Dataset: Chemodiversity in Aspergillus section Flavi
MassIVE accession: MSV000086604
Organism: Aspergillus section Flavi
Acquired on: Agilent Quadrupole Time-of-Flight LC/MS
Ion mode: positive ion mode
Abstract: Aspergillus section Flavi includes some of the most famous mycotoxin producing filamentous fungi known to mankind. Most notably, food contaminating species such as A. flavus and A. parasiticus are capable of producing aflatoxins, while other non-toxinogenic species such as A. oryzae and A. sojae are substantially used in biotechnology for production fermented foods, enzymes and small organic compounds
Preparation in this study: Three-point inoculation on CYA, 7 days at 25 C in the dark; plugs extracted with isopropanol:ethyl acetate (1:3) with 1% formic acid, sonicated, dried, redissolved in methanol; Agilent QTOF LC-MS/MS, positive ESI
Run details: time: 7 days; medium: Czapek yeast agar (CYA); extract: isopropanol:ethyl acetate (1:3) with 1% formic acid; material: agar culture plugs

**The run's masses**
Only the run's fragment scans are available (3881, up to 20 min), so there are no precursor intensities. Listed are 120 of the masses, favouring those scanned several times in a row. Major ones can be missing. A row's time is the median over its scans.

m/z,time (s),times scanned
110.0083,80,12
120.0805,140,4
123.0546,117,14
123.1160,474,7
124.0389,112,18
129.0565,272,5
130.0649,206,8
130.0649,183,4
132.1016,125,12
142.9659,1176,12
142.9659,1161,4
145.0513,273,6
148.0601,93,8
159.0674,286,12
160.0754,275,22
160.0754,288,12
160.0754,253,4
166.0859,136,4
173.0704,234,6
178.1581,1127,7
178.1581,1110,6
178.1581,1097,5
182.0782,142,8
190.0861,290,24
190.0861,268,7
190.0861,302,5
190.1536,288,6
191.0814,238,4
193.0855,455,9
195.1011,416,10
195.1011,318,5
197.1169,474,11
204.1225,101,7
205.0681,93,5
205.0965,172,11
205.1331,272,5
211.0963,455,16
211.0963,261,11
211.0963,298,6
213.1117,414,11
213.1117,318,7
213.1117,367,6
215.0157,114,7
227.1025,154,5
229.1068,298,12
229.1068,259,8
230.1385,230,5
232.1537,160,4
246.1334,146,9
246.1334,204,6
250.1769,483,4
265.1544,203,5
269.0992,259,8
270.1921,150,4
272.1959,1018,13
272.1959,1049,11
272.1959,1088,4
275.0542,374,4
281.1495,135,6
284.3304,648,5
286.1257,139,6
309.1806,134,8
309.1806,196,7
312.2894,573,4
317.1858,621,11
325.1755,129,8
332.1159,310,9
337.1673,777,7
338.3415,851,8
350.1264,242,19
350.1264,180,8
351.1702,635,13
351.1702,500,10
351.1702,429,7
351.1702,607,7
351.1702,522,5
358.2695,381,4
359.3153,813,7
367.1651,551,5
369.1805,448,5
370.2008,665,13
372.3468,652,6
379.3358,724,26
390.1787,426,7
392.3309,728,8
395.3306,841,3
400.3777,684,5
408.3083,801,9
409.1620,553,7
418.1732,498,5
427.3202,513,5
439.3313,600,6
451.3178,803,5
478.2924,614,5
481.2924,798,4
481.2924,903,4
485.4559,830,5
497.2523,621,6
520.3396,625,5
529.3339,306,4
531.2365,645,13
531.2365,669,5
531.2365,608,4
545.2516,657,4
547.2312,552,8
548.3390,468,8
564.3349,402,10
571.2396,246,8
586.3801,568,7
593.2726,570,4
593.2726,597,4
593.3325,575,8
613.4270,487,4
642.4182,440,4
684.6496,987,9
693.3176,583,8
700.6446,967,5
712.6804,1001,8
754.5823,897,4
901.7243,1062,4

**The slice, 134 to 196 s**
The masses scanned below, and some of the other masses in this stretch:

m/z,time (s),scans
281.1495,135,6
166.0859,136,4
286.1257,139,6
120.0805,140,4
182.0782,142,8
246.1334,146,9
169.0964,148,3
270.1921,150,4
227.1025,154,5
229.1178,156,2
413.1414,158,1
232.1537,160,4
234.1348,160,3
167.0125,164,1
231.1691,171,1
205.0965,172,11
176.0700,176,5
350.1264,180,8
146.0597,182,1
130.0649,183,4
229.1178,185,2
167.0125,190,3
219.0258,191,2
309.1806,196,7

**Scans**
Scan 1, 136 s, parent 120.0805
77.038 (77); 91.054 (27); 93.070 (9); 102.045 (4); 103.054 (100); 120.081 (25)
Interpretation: Composition C8H10N+; not identified further. Estimated probability 1.00.
Annotated peaks: 77.038 = C6H5+ loss of C2H5N; 91.054 = C7H7+ loss of CH3N; 93.070 = C7H9+ loss of HCN; 103.054 = C8H7+ loss of NH3; 120.081 = C8H10N+ precursor

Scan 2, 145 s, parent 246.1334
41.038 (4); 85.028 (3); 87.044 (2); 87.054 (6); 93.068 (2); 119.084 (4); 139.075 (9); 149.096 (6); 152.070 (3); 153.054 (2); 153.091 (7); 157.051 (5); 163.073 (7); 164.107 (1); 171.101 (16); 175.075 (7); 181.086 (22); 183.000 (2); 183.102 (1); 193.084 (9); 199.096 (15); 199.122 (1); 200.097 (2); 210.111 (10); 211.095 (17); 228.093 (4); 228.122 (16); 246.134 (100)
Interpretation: Tentative composition C11H20NO5+. Estimated probability 0.79.
Annotated peaks: 41.038 = C3H5+; 85.028 = C4H5O2+; 87.044 = C4H7O2+; 139.075 = C8H11O2+; 149.096 = C10H13O+; 152.070 = C8H10NO2+; 153.054 = C8H9O3+; 153.091 = C9H13O2+ loss of C2H7NO3; 171.101 = C9H15O3+ loss of C2H5NO2; 175.075 = C11H11O2+; 181.086 = C10H13O3+; 183.102 = C10H15O3+ loss of CH5NO2; 199.096 = C10H15O4+ loss of CH5NO; 210.111 = C11H16NO3+ loss of 2 H2O; 211.095 = C11H15O4+ loss of H2O + NH3; 228.122 = C11H18NO4+ loss of H2O; 246.134 = C11H20NO5+ precursor

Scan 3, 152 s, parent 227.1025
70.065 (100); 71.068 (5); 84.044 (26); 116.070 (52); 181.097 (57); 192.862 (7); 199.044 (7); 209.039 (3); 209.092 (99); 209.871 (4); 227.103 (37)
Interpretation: C10H14N2O4, seen as [M+H]+. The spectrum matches PyroGlu-Pro, O=C1CCC(C(=O)N2CCCC2C(=O)O)N1 (MSI level 2).
Annotated peaks: 70.065 = C4H8N+ pyrrolinium (proline/pyrrolidine immonium); 84.044 = C4H6NO+ (piece *C1CCC(=O)N1); 116.070 = C5H10NO2+; 181.097 = C9H13N2O2+ loss of CH2O2; 209.092 = C10H13N2O3+ loss of H2O; 227.103 = C10H15N2O4+ precursor

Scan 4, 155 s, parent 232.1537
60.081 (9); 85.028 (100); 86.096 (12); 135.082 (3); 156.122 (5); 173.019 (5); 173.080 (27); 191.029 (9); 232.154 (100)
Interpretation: Lipid: CAR 4:0 (C11H21NO4, [M+H]+).
Annotated peaks: 60.081 = C3H10N+; 85.028 = C4H5O2+; 86.096 = C5H12N+; 173.080 = C8H13O4+ loss of C3H9N; 232.154 = C11H22NO4+ precursor

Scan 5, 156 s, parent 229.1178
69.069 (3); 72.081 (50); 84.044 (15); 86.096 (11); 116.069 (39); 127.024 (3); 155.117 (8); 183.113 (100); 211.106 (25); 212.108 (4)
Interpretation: C10H17N2O4+; most likely C10H16N2O4 as [M+H]+. No structure assigned. Estimated probability 0.88. Likely class: Carboxylic acids and derivatives.
Annotated peaks: 72.081 = C4H10N+; 84.044 = C4H6NO+; 86.096 = C5H12N+; 116.069 = C5H10NO2+; 155.117 = C8H15N2O+ loss of C2H2O3; 183.113 = C9H15N2O2+ loss of CH2O2; 211.106 = C10H15N2O3+ loss of H2O
Ranked candidates for C10H16N2O4 [M+H]+: Pyroglutamylvaline, CC(C)C(NC(=O)C1CCC(=O)N1)C(=O)O: 30%; 3-(3,6-dioxo-5-propan-2-ylpiperazin-2-yl)propanoic acid, CC(C)C1NC(=O)C(CCC(=O)O)NC1=O: 11%; none of these: 59%

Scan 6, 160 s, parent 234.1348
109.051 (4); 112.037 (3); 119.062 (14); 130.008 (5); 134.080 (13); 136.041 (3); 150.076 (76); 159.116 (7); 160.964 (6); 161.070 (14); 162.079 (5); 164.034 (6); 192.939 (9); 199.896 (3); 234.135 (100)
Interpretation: C11H16N5O+; most likely C11H15N5O as [M+H]+. No structure assigned. Estimated probability 0.75.
Annotated peaks: 109.051 = C4H5N4+; 150.076 = C6H8N5+ loss of C5H8O; 161.070 = C9H9N2O+ loss of C2H7N3; 234.135 = C11H16N5O+ precursor

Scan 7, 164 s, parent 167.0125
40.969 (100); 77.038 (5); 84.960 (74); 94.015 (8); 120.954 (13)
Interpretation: Reads as inorganic or metal-containing ion. Estimated probability 0.80.

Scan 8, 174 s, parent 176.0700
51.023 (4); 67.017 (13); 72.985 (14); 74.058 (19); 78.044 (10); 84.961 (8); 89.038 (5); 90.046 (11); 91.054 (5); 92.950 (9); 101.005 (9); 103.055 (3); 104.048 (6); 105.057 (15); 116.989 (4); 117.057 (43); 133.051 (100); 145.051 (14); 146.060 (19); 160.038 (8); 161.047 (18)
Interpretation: C10H10NO2+; most likely C10H9NO2 as [M+H]+. No structure assigned. Estimated probability 0.96.
Annotated peaks: 67.017 = C4H3O+; 89.038 = C7H5+ loss of C3H5NO2; 90.046 = C7H6+•; 91.054 = C7H7+ loss of C3H3NO2; 104.048 = C7H6N+ loss of C3H4O2; 105.057 = C7H7N+•; 117.057 = C8H7N+•; 133.051 = C8H7NO+•; 145.051 = C9H7NO+•; 146.060 = C9H8NO+ loss of CH2O; 161.047 = C9H7NO2+•

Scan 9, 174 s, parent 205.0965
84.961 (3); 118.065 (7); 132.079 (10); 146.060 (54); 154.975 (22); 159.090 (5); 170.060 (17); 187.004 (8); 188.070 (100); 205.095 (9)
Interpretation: [M+H]+ of Tryptophan (C11H12N2O2); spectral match. NC(Cc1c[nH]c2ccccc12)C(=O)O Could also be O=C(O)CNCc1c[nH]c2ccccc12.
Annotated peaks: 118.065 = C8H8N+ loss of C3H5NO2; 132.079 = C9H10N+ loss of C2H3NO2; 146.060 = C9H8NO+ loss of C2H5NO; 170.060 = C11H8NO+ loss of H2O + NH3; 188.070 = C11H10NO2+ loss of NH3; 205.095 = C11H13N2O2+ precursor

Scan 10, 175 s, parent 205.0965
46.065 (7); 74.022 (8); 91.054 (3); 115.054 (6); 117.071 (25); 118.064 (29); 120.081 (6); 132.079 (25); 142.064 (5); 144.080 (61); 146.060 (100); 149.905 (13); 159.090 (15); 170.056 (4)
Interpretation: C11H12N2O2, seen as [M+H]+. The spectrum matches Tryptophan, NC(Cc1c[nH]c2ccccc12)C(=O)O (MSI level 2). Isomers are not excluded.
Annotated peaks: 91.054 = C7H7+; 115.054 = C9H7+ loss of C2H6N2O2; 117.071 = C9H9+ loss of C2H4N2O2; 118.064 = C8H8N+ (piece *c1c[nH]c2ccccc12); 132.079 = C9H10N+ (piece *Cc1c[nH]c2ccccc12); 142.064 = C10H8N+ loss of CH5NO2; 144.080 = C10H10N+ loss of CH3NO2; 146.060 = C9H8NO+ loss of C2H5NO

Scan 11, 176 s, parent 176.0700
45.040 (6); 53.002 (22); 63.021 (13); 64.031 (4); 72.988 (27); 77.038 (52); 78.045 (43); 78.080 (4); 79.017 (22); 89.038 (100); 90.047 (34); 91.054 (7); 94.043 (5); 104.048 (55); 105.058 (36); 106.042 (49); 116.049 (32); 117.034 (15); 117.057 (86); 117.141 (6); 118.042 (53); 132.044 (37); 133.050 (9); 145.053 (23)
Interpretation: Composition C10H10NO2+; not identified further. Estimated probability 1.00.
Annotated peaks: 53.002 = C3HO+; 77.038 = C6H5+ loss of C4H5NO2; 78.045 = C6H6+•; 79.017 = C5H3O+ loss of C5H7NO; 89.038 = C7H5+ loss of C3H5NO2; 90.047 = C7H6+•; 91.054 = C7H7+ loss of C3H3NO2; 104.048 = C7H6N+ loss of C3H4O2; 105.058 = C7H7N+•; 106.042 = C7H6O+•; 116.049 = C8H6N+ loss of C2H4O2; 117.034 = C8H5O+ loss of C2H5NO; 117.057 = C8H7N+•; 118.042 = C8H6O+•; 132.044 = C8H6NO+ loss of C2H4O; 145.053 = C9H7NO+•

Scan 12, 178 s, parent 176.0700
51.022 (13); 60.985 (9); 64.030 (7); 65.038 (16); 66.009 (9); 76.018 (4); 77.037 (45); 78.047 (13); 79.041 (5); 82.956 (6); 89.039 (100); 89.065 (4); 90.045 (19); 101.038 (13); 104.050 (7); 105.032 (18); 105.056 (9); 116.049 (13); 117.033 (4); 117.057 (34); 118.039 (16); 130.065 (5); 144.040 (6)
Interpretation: Composition C10H10NO2+; not identified further. Estimated probability 0.99.
Annotated peaks: 51.022 = C4H3+; 65.038 = C5H5+; 77.037 = C6H5+ loss of C4H5NO2; 78.047 = C6H6+•; 89.039 = C7H5+ loss of C3H5NO2; 90.045 = C7H6+•; 101.038 = C8H5+ loss of C2H5NO2; 104.050 = C7H6N+ loss of C3H4O2; 116.049 = C8H6N+ loss of C2H4O2; 117.033 = C8H5O+ loss of C2H5NO; 117.057 = C8H7N+•; 130.065 = C9H8N+ loss of CH2O2

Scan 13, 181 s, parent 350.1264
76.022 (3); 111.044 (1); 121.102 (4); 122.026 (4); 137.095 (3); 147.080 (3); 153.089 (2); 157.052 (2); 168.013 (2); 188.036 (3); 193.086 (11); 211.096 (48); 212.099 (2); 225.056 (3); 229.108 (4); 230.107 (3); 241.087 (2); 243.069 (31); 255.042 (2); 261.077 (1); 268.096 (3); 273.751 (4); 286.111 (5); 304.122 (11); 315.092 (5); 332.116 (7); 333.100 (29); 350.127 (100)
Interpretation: Mass differences fit NH3 to 333.100, H2O to 332.116, CH2O2 to 304.122, CH2O2 + H2O to 286.111. Tentative formulas, best first: C14H24NO7S+, score 0.64. If C14H24NO7S+: peaks explained: 333.100 C14H21O7S+, 332.116 C14H22NO6S+, 304.122 C13H22NO5S+, 286.111 C13H20NO4S+, 243.069 C11H15O4S+, 229.108 C11H17O5+, 225.056 C11H13O3S+, 211.096 C11H15O4+, 193.086 C11H13O3+, 188.036 C7H10NO3S+, 147.080 C10H11O+, 137.095 C9H13O+, 122.026 C3H8NO2S+, 121.102 C9H13+, 76.022 C2H6NS+. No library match.

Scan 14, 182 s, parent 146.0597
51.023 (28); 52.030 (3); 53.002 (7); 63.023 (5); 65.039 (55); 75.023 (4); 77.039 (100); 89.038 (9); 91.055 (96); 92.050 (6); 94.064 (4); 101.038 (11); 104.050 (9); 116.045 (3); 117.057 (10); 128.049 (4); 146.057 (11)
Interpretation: Composition C9H8NO+; not identified further. Estimated probability 1.00. Likely class: Quinolines and derivatives.
Annotated peaks: 51.023 = C4H3+ loss of C5H5NO; 53.002 = C3HO+ loss of C6H7N; 63.023 = C5H3+ loss of C4H5NO; 65.039 = C5H5+ loss of C4H3NO; 77.039 = C6H5+ loss of C3H3NO; 89.038 = C7H5+ loss of C2H3NO; 91.055 = C7H7+ loss of C2HNO; 92.050 = C6H6N+ loss of C3H2O; 101.038 = C8H5+ loss of CH3NO; 104.050 = C7H6N+ loss of C2H2O; 117.057 = C8H7N+•; 128.049 = C9H6N+ loss of H2O

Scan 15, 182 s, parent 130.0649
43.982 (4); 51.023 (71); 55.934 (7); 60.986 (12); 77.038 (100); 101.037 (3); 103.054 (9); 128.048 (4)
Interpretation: Composition C9H8N+; not identified further. Estimated probability 1.00.
Annotated peaks: 51.023 = C4H3+ loss of C5H5N; 77.038 = C6H5+ loss of C3H3N; 103.054 = C8H7+ loss of HCN

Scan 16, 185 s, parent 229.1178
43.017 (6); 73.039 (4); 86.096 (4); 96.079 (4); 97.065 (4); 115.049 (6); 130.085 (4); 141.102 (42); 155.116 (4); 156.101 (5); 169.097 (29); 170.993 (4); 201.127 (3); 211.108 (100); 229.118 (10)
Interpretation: C10H17N2O4+; most likely C10H16N2O4 as [M+H]+. No structure assigned. Estimated probability 0.96. Likely class: Carboxylic acids and derivatives.
Annotated peaks: 43.017 = C2H3O+; 86.096 = C5H12N+; 97.065 = C6H9O+; 115.049 = C4H7N2O2+; 130.085 = C6H12NO2+ loss of C4H5NO2; 141.102 = C7H13N2O+ loss of C3H4O3; 155.116 = C8H15N2O+ loss of C2H2O3; 156.101 = C8H14NO2+ loss of C2H3NO2; 169.097 = C8H13N2O2+ loss of C2H4O2; 211.108 = C10H15N2O3+ loss of H2O; 229.118 = C10H17N2O4+ precursor
Ranked candidates for C10H16N2O4 [M+H]+: CC(C)CC1NC(=O)C(CC(=O)O)NC1=O: 21%; 2-(5-butan-2-yl-3,6-dioxopiperazin-2-yl)acetic acid, CCC(C)C1NC(=O)C(CC(=O)O)NC1=O (in silico): 4%; none of these: 75%

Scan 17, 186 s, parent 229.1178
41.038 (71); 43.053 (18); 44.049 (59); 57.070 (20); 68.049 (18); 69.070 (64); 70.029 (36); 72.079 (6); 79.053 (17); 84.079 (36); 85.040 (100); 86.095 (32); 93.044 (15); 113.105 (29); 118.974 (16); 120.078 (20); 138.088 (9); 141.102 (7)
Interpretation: C10H17N2O4+; most likely C10H16N2O4 as [M+H]+. No structure assigned. Estimated probability 0.94. Likely class: Carboxylic acids and derivatives.
Annotated peaks: 41.038 = C3H5+; 43.053 = C3H7+; 44.049 = C2H6N+; 57.070 = C4H9+; 68.049 = C4H6N+; 69.070 = C5H9+; 70.029 = C3H4NO+; 79.053 = C6H7+; 85.040 = C3H5N2O+; 86.095 = C5H12N+; 93.044 = C5H5N2+; 141.102 = C7H13N2O+ loss of C3H4O3
Ranked candidates for C10H16N2O4 [M+H]+: CC(C)CC1NC(=O)C(CC(=O)O)NC1=O: 14%; none of these: 86%

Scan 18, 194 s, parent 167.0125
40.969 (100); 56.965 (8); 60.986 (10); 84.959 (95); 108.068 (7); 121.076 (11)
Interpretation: Reads as inorganic or metal-containing ion. Estimated probability 0.80.

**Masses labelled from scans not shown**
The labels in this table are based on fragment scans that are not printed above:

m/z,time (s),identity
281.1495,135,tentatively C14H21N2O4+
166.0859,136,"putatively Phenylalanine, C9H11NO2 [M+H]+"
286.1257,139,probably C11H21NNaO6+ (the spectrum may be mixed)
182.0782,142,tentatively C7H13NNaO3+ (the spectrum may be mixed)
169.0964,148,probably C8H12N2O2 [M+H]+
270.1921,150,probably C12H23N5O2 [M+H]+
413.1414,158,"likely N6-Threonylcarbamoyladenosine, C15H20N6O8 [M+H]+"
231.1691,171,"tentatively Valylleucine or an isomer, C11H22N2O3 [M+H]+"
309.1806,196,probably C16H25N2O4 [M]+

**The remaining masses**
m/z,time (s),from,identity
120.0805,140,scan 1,C8H10N+
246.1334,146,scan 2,tentatively C11H20NO5+
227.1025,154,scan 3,"putatively PyroGlu-Pro, C10H14N2O4 [M+H]+"
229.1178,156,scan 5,probably C10H16N2O4 [M+H]+
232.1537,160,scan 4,"CAR 4:0, C11H21NO4 [M+H]+"
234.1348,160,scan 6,probably C11H15N5O [M+H]+
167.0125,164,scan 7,probably an inorganic or metal-containing ion
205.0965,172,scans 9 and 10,"putatively Tryptophan or an isomer, C11H12N2O2 [M+H]+"
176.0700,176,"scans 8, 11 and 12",probably C10H9NO2 [M+H]+
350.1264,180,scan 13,unlabelled
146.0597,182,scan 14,C9H8NO+
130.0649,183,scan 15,C9H8N+
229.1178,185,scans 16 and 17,probably C10H16N2O4 [M+H]+
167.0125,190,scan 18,probably an inorganic or metal-containing ion
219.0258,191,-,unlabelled